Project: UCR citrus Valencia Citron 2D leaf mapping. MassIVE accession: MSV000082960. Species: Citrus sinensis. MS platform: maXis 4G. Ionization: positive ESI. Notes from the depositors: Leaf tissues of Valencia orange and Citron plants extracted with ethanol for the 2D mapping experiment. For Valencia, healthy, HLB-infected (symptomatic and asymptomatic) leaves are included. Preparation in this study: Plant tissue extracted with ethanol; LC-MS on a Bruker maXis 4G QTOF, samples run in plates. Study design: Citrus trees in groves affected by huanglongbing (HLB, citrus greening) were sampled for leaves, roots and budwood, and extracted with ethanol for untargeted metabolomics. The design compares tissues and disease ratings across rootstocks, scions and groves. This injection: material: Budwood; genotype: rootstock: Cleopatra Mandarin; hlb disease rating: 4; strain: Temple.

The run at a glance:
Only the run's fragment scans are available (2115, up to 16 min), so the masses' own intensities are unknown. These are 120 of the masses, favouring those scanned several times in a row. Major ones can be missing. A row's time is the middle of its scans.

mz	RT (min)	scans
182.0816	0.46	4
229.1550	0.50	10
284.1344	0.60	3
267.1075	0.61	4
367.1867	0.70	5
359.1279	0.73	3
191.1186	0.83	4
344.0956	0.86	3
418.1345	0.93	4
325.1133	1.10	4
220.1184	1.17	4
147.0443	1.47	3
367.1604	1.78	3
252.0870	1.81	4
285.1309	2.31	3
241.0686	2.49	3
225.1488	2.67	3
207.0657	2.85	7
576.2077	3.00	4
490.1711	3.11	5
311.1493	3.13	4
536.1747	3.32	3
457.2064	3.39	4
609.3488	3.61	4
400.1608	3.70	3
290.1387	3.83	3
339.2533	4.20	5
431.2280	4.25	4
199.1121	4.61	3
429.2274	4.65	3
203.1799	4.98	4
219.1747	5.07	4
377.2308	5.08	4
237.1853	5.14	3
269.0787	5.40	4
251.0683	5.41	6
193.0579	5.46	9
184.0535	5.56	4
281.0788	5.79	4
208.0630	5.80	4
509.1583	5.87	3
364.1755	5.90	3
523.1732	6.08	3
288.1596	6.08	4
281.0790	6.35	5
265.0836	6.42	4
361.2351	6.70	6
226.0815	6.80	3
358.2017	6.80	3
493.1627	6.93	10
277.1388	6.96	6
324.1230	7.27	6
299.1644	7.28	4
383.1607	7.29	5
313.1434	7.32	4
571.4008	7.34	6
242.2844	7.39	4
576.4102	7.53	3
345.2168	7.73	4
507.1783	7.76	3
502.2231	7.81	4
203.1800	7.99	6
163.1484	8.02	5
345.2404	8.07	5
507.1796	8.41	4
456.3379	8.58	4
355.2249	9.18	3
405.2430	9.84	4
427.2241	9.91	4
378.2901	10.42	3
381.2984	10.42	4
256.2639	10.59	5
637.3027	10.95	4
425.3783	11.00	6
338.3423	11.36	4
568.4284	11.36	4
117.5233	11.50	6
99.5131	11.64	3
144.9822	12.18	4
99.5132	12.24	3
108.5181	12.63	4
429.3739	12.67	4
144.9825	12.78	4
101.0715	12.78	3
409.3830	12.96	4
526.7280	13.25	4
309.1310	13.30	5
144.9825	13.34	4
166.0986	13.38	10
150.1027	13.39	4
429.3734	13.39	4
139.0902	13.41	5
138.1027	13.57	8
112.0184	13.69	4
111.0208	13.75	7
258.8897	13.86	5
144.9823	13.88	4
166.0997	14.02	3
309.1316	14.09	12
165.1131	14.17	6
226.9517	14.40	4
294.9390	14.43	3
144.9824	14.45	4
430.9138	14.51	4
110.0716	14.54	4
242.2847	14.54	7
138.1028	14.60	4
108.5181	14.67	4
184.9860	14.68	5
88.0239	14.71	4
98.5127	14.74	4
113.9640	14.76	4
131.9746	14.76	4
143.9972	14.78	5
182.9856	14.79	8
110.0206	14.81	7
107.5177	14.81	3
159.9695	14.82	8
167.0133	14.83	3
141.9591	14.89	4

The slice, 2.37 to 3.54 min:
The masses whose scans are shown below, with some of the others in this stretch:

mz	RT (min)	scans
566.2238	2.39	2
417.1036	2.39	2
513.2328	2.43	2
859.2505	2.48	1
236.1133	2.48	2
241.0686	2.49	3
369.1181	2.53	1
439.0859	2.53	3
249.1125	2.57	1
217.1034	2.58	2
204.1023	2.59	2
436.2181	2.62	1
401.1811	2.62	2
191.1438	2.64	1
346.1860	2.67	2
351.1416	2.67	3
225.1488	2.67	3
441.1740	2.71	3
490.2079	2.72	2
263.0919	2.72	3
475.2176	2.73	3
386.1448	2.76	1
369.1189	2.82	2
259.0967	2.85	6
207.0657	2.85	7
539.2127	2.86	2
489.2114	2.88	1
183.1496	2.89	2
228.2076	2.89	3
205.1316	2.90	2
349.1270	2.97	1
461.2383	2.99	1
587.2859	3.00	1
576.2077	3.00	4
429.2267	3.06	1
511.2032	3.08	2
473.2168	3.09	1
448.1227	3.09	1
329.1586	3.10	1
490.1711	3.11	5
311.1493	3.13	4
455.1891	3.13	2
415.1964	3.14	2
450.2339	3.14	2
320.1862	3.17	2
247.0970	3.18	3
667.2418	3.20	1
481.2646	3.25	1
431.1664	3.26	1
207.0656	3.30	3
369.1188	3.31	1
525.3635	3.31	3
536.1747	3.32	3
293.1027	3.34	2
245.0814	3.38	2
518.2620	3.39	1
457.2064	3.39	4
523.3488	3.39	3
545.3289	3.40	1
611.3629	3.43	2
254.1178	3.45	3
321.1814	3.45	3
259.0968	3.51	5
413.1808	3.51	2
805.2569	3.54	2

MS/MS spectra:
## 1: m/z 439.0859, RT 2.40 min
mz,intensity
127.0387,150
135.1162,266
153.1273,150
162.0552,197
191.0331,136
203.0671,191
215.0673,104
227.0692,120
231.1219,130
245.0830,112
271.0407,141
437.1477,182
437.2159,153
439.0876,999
Tentative composition C17H20NaO12+. A better scan would help confirm this.

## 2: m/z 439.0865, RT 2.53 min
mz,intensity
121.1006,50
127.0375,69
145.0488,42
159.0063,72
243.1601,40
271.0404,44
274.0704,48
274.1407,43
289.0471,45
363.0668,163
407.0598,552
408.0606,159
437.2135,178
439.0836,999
Ion C17H20NaO12+, likely [M+Na]+ of C17H20O12; structure open. A better scan would help confirm this.
Peaks: 121.1006 C9H13+; 127.0375 C4H8NaO3+; 159.0063 C7H4NaO3+; 407.0598 C16H16NaO11+ (loss of CH4O); 439.0836 precursor

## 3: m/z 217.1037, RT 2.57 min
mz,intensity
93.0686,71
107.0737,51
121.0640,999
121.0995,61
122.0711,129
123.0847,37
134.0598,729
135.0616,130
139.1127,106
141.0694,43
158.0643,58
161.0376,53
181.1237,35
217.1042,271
Unknown.

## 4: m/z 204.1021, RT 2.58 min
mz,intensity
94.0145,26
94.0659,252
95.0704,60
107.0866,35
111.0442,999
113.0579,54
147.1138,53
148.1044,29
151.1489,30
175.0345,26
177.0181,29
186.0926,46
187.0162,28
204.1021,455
Ion C12H14NO2+, likely [M+H]+ of C12H13NO2; structure open. A better scan would help confirm this.
Peaks: 94.0659 C6H8N+; 111.0442 C6H7O2+ (loss of C6H7N); 186.0926 C12H12NO+ (loss of H2O); 204.1021 precursor

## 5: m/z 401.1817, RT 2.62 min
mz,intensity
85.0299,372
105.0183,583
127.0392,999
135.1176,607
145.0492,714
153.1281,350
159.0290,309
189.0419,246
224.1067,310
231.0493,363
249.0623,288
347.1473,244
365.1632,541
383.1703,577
Ion C19H29O9+, likely [M+H]+ of C19H28O9; structure open.
Peaks: 105.0183 C3H5O4+; 127.0392 C6H7O3+; 135.1176 C10H15+; 145.0492 C6H9O4+; 153.1281 C10H17O+; 159.0290 C6H7O5+; 249.0623 C9H13O8+; 383.1703 C19H27O8+ (loss of H2O)

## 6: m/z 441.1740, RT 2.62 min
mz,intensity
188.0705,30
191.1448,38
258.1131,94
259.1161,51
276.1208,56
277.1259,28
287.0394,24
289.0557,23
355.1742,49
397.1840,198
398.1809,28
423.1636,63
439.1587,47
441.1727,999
Ion C19H30NaO10+, likely [M+Na]+ of C19H30O10; structure open.
Peaks: 259.1161 C10H20NaO6+; 289.0557 C11H13O9+; 355.1742 C16H28NaO7+ (loss of C3H2O3); 397.1840 C18H30NaO8+ (loss of CO2); 423.1636 C19H28NaO9+ (loss of H2O); 441.1727 precursor

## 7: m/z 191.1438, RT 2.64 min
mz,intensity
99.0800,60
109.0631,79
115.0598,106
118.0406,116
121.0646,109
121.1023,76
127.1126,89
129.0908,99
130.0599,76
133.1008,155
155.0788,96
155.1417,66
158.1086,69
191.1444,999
Ion C13H19O+, likely [M+H]+ of C13H18O; structure open.

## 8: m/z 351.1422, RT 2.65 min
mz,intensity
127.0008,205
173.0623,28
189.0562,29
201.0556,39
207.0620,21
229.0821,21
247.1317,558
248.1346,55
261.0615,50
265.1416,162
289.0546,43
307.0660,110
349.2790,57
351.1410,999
Ion C16H24NaO7+, likely [M+Na]+ of C16H24O7; structure open. A better scan would help confirm this.
Peaks: 127.0008 C3H4NaO4+; 189.0562 C11H9O3+; 247.1317 C13H20NaO3+; 265.1416 C13H22NaO4+ (loss of C3H2O3); 351.1410 precursor

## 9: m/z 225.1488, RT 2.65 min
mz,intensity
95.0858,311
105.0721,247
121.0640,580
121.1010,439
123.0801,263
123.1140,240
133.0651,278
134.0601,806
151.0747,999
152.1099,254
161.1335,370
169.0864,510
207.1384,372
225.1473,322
Ion C13H21O3+, likely [M+H]+ of C13H20O3; structure open.

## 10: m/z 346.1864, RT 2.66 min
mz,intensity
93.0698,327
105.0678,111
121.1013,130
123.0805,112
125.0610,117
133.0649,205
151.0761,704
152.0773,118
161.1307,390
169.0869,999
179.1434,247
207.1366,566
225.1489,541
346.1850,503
Appears at about the same time as scan 8, and the two masses fit one molecule, C16H24O7, as [M+Na]+ there and [M+NH4]+ here. From this scan alone: Low-mass fragments fit 169.0869 C9H13O3+, 151.0761 C9H11O2+, 121.1013 C9H13+, 93.0698 C7H9+.

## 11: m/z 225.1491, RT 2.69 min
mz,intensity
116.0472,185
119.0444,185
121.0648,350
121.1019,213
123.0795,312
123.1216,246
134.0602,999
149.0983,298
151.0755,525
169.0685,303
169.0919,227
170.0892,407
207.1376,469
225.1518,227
Ion formula C13H21O3+; adduct and structure open. Some main peaks are unassigned, so the spectrum may be mixed.

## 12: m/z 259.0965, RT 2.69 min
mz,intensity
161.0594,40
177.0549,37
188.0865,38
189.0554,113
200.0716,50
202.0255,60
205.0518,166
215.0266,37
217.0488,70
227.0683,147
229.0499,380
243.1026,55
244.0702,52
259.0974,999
Ion formula C15H15O4+; adduct and structure open. May be an in-source fragment.

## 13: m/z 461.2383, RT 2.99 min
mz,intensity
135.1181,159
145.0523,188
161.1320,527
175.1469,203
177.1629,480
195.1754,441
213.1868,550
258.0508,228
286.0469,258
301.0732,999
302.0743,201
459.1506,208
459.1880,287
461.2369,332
Tentative composition C22H37O10+.

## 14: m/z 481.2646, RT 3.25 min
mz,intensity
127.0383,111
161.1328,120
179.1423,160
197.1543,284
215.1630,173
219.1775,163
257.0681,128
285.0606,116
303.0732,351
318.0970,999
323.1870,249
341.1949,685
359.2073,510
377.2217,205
Low-mass fragments fit 161.1328 C12H17+.

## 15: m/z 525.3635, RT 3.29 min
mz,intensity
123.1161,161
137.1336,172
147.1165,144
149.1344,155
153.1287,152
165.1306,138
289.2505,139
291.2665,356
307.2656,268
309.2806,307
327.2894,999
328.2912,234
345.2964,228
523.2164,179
Low-mass fragments fit 147.1165 C11H15+, 137.1336 C10H17+.

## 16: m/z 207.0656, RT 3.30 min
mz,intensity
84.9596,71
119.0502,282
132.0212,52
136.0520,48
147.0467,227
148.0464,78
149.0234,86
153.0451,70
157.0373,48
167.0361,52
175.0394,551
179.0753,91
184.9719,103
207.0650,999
Tentatively Sinapic acid, COc1cc(C=CC(=O)O)cc(OC)c1O (C11H12O5, [M+H-H2O]+). A better scan would help confirm this.
Peaks: 119.0502 C8H7O+ (loss of C3H4O3); 149.0234 C8H5O3+ (loss of C3H6O); 175.0394 C10H7O3+ (loss of CH4O); 207.0650 precursor
Possible structures for C11H12O5 [M+H-H2O]+ (probability): Sinapic acid, COc1cc(C=CC(=O)O)cc(OC)c1O: 61%; not listed: 39%

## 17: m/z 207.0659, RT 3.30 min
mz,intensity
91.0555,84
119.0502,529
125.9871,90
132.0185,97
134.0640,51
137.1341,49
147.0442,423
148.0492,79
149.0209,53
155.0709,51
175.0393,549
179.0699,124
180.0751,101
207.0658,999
Ion formula C11H11O4+; adduct and structure open. A better scan would help confirm this.
Peaks: 91.0555 C7H7+; 119.0502 C8H7O+ (loss of C3H4O3); 147.0442 C9H7O2+ (loss of C2H4O2); 175.0393 C10H7O3+ (loss of CH4O); 179.0699 C10H11O3+ (loss of CO); 207.0658 precursor
Possible structures for C11H12O5 [M+H-H2O]+ (probability): Sinapic acid, COc1cc(C=CC(=O)O)cc(OC)c1O: 6%; Garjasmin, COC(=O)C1=COC2OCC3(O)C=CC1C23: 5%; not listed: 89%

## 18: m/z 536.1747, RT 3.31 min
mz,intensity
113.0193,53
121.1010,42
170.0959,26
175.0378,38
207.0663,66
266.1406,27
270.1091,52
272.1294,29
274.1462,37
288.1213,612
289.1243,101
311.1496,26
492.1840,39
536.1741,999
Tentative composition C23H31NNaO12+. A better scan would help confirm this.
Peaks: 121.1010 C9H13+; 175.0378 C8H8NaO3+; 207.0663 C11H11O4+; 266.1406 C14H20NO4+; 272.1294 C16H18NO3+; 288.1213 C14H19NNaO4+; 311.1496 C16H23O6+; 492.1840 C22H31NNaO10+ (loss of CO2); 536.1741 precursor

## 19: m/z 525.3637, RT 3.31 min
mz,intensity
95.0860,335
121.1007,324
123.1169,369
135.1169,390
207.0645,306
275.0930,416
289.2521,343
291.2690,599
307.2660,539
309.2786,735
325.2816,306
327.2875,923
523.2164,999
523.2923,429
Tentative composition C26H53O10+.

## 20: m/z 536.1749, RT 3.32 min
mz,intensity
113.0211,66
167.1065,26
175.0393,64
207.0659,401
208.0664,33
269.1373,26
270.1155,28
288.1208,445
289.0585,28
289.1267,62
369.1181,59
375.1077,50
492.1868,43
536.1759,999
Tentative composition C23H31NNaO12+. A better scan would help confirm this.
Peaks: 113.0211 C3H6NaO3+; 167.1065 C10H15O2+; 175.0393 C10H7O3+; 207.0659 C11H11O4+; 269.1373 C12H22NaO5+; 288.1208 C14H19NNaO4+; 492.1868 C22H31NNaO10+ (loss of CO2); 536.1759 precursor

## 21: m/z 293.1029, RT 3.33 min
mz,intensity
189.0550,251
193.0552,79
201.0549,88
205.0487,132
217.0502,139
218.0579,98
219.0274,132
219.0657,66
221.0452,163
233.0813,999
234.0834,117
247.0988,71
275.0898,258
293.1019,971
Ion C15H17O6+, likely [M+H]+ of C15H16O6; structure open. Class: Coumarins and derivatives.
Peaks: 189.0550 C11H9O3+; 201.0549 C12H9O3+ (loss of C3H8O3); 217.0502 C12H9O4+ (loss of C3H8O2); 219.0657 C12H11O4+ (loss of C3H6O2); 221.0452 C11H9O5+ (loss of C4H8O); 233.0813 C13H13O4+ (loss of C2H4O2); 293.1019 precursor
Possible structures for C15H16O6 [M+H]+ (probability): Grandmarin, COc1cc2c(c3oc(=O)ccc13)C(O)C(O)C(C)(C)O2: 32%; not listed: 68%

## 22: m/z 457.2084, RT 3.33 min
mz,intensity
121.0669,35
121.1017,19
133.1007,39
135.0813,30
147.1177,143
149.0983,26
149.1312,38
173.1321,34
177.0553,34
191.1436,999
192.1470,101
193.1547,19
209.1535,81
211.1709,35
Ion formula C22H33O10+; adduct and structure open.
Peaks: 147.1177 C11H15+; 191.1436 C13H19O+; 209.1535 C13H21O2+

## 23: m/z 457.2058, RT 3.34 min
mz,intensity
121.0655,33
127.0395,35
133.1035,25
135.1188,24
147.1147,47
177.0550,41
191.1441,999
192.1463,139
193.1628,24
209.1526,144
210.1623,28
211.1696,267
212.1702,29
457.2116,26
Tentative composition C22H33O10+. A better scan would help confirm this.
Peaks: 177.0550 C10H9O3+; 191.1441 C13H19O+; 211.1696 C13H23O2+; 457.2116 precursor

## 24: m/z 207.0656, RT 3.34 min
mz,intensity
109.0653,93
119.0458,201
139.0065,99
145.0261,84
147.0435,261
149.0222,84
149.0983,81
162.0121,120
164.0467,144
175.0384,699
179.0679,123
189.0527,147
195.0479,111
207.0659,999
Ion formula C11H11O4+; adduct and structure open.

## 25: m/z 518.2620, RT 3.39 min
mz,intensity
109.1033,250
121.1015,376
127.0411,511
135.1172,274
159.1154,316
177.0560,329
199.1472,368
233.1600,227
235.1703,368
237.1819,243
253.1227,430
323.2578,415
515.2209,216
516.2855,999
Low-mass fragments fit 135.1172 C10H15+, 121.1015 C9H13+.

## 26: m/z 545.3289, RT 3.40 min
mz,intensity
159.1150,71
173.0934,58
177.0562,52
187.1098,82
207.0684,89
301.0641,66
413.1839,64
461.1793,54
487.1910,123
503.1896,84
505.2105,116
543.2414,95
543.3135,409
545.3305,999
Unknown.

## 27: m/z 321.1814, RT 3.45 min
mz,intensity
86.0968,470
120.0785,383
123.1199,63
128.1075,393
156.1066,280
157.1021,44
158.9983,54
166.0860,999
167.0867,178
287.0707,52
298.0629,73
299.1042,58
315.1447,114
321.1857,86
Ion C17H25N2O4+, likely [M+H]+ of C17H24N2O4; structure open.
Peaks: 86.0968 C5H12N+; 128.1075 C7H14NO+; 157.1021 C12H13+; 166.0860 C9H12NO2+; 321.1857 precursor
Possible structures for C17H24N2O4 [M+H]+ (probability): CC(=O)NC(CC(C)C)C(=O)NC(Cc1ccccc1)C(=O)O: 20%; CCC(C)C(NC(C)=O)C(=O)NC(Cc1ccccc1)C(=O)O (in silico): 16%; not listed: 64%

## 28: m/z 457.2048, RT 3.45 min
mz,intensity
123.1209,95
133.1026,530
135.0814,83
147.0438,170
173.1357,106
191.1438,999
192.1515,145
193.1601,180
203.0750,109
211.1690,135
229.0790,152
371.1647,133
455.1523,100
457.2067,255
Low-mass fragments fit 135.0814 C9H11O+.

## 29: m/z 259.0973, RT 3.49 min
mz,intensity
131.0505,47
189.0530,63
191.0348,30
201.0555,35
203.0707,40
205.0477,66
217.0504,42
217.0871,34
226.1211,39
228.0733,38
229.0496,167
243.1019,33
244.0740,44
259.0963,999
Ion formula C15H15O4+; adduct and structure open.
Peaks: 131.0505 C9H7O+; 191.0348 C10H7O4+ (loss of C5H8); 201.0555 C12H9O3+ (loss of C3H6O); 203.0707 C12H11O3+ (loss of C3H4O); 217.0504 C12H9O4+ (loss of C3H6); 217.0871 C13H13O3+ (loss of C2H2O); 229.0496 C13H9O4+ (loss of C2H6); 244.0740 C14H12O4+•; 259.0963 precursor

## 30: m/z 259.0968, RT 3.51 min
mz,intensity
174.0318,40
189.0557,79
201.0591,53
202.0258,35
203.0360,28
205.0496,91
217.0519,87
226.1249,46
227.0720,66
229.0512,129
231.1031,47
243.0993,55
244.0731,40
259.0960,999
Ion formula C15H15O4+; adduct and structure open.
Peaks: 174.0318 C10H6O3+•; 189.0557 C11H9O3+ (loss of C4H6O); 202.0258 C11H6O4+•; 205.0496 C11H9O4+ (loss of C4H6); 227.0720 C14H11O3+ (loss of CH4O); 229.0512 C13H9O4+ (loss of C2H6); 231.1031 C14H15O3+ (loss of CO); 244.0731 C14H12O4+•; 259.0960 precursor

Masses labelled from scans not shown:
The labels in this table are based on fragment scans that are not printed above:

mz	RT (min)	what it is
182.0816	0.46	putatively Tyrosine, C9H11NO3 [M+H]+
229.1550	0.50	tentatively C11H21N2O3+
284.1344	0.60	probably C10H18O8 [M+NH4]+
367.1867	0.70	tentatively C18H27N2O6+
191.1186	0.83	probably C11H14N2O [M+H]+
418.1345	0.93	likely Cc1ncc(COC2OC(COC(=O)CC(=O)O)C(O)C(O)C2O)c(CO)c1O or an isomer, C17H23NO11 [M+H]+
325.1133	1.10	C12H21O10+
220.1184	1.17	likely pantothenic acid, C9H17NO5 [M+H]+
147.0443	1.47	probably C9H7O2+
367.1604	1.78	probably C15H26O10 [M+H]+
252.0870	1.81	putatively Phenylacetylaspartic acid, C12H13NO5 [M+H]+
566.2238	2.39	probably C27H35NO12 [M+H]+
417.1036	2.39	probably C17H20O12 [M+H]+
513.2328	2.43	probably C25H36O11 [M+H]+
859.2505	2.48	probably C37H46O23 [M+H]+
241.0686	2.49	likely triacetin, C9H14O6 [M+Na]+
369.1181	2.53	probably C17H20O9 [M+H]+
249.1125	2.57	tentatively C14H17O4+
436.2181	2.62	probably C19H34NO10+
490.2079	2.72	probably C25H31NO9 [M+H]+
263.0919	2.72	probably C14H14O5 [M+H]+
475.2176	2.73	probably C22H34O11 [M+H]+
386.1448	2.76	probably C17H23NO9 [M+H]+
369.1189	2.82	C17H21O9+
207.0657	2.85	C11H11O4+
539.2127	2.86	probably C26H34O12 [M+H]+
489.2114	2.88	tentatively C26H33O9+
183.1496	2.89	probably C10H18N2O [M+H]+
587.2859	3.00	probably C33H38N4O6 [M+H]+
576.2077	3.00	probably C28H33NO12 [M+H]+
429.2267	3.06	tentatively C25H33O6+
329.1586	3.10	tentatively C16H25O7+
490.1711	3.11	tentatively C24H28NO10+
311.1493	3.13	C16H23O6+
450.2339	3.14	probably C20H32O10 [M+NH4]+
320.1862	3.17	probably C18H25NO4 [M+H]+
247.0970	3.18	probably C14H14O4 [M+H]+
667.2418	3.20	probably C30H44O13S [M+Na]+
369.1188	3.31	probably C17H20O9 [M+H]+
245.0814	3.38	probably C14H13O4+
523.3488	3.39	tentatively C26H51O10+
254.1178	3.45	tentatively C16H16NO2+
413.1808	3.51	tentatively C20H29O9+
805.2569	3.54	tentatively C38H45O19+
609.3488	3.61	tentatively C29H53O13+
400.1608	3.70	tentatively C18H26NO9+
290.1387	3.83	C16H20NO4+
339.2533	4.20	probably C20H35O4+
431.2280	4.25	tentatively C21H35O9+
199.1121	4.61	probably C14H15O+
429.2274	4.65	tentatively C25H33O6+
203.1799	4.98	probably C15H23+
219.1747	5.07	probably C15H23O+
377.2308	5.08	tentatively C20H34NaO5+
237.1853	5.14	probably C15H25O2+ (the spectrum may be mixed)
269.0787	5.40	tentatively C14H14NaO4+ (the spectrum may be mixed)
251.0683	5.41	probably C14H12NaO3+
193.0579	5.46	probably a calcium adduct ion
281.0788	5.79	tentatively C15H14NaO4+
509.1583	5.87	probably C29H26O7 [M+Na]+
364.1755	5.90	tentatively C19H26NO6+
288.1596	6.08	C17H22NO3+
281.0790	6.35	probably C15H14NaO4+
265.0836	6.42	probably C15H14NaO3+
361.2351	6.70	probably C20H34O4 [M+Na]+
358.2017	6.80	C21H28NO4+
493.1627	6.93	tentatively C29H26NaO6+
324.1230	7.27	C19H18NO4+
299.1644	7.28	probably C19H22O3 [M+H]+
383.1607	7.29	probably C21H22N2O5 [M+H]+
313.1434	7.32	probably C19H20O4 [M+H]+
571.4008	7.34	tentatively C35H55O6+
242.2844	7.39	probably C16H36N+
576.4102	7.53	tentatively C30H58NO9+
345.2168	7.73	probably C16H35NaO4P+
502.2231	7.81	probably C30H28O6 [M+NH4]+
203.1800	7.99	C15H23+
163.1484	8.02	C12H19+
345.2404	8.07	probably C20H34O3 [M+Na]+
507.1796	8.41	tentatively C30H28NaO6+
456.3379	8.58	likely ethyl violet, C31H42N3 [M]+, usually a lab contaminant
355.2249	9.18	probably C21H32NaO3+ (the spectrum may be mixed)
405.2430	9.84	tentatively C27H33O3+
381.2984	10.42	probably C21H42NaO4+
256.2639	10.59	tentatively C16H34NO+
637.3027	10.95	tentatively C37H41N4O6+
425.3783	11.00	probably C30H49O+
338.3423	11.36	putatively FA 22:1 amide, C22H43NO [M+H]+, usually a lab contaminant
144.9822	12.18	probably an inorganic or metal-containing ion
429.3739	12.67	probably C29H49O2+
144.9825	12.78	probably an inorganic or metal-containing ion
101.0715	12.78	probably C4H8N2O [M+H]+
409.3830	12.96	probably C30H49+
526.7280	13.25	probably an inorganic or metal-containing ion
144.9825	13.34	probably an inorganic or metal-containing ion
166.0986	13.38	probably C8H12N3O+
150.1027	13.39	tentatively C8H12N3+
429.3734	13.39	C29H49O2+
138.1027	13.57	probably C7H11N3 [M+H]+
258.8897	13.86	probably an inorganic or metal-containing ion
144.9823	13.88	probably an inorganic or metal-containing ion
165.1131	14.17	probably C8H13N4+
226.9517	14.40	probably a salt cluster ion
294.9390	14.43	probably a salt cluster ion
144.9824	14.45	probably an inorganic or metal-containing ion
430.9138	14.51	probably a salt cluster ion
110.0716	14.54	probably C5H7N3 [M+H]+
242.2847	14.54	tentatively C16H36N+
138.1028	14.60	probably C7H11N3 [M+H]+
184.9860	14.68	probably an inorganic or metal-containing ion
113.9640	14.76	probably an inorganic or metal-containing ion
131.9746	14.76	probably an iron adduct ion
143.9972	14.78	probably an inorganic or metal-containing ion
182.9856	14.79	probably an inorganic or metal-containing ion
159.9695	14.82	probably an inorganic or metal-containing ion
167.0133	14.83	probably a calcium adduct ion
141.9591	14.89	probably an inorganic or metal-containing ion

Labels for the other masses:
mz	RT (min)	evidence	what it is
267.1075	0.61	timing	probably [M+H]+ of the molecule that gives 284.1344 (C10H18O8)
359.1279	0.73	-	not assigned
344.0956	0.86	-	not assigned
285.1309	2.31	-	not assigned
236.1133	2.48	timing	probably [M+NH4]+ of the molecule that gives 241.0686 (likely triacetin)
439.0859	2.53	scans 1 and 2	probably C17H20O12 [M+Na]+
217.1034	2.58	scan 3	not assigned
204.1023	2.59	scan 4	probably C12H13NO2 [M+H]+
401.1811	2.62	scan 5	probably C19H28O9 [M+H]+
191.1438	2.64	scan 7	probably C13H18O [M+H]+
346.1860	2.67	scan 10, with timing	probably [M+NH4]+ of the molecule that gives 351.1416 (C16H24O7)
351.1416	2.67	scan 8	probably C16H24O7 [M+Na]+
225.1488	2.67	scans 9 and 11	probably C13H20O3 [M+H]+
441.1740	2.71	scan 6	probably C19H30O10 [M+Na]+
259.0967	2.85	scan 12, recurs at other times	probably C15H15O4+ (perhaps background, or a peak's tail)
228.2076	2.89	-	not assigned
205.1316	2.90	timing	probably [M+Na]+ of the molecule that gives 183.1496 (C10H18N2O)
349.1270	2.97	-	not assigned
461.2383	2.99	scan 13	tentatively C22H37O10+
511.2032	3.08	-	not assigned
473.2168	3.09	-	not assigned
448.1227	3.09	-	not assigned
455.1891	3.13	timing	probably [M+Na]+ of the molecule that gives 450.2339 (C20H32O10)
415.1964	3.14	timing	probably [M+H-H2O]+ of the molecule that gives 450.2339 (C20H32O10)
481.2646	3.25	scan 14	not assigned
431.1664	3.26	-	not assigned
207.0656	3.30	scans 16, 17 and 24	tentatively Sinapic acid, C11H12O5 [M+H-H2O]+
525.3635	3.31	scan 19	tentatively C26H53O10+
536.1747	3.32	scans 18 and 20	tentatively C23H31NNaO12+
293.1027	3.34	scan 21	probably C15H16O6 [M+H]+
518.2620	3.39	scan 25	not assigned
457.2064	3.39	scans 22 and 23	C22H33O10+
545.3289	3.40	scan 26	not assigned
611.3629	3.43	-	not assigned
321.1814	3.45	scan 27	probably C17H24N2O4 [M+H]+
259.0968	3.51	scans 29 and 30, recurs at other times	C15H15O4+ (perhaps background, or a peak's tail)
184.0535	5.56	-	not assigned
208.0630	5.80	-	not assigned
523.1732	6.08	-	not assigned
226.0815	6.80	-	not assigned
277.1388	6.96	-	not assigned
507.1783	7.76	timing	probably [M+Na]+ of the molecule that gives 502.2231 (C30H28O6)
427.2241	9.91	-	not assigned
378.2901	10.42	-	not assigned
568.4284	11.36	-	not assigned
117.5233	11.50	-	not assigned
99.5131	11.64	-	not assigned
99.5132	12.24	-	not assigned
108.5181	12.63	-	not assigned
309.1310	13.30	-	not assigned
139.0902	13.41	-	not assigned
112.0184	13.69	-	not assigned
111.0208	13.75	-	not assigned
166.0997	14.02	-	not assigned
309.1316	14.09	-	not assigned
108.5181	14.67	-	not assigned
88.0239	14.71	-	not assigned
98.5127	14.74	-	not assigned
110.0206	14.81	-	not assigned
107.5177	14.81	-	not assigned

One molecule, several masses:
- At 0.60 min, 2 masses probably come from one molecule, C10H18O8: 284.1344 [M+NH4]+ and 267.1075 [M+H]+.
- At 2.49 min, 2 masses probably come from one molecule, likely triacetin (C9H14O6): 241.0686 [M+Na]+ and 236.1133 [M+NH4]+.
- At 2.67 min, 2 masses probably come from one molecule, C16H24O7: 351.1416 [M+Na]+ and 346.1860 [M+NH4]+.
- At 2.89 min, 2 masses probably come from one molecule, C10H18N2O: 183.1496 [M+H]+ and 205.1316 [M+Na]+.
- At 3.14 min, 3 masses probably come from one molecule, C20H32O10: 450.2339 [M+NH4]+, 455.1891 [M+Na]+ and 415.1964 [M+H-H2O]+.
- At 7.81 min, 2 masses probably come from one molecule, C30H28O6: 502.2231 [M+NH4]+ and 507.1783 [M+Na]+.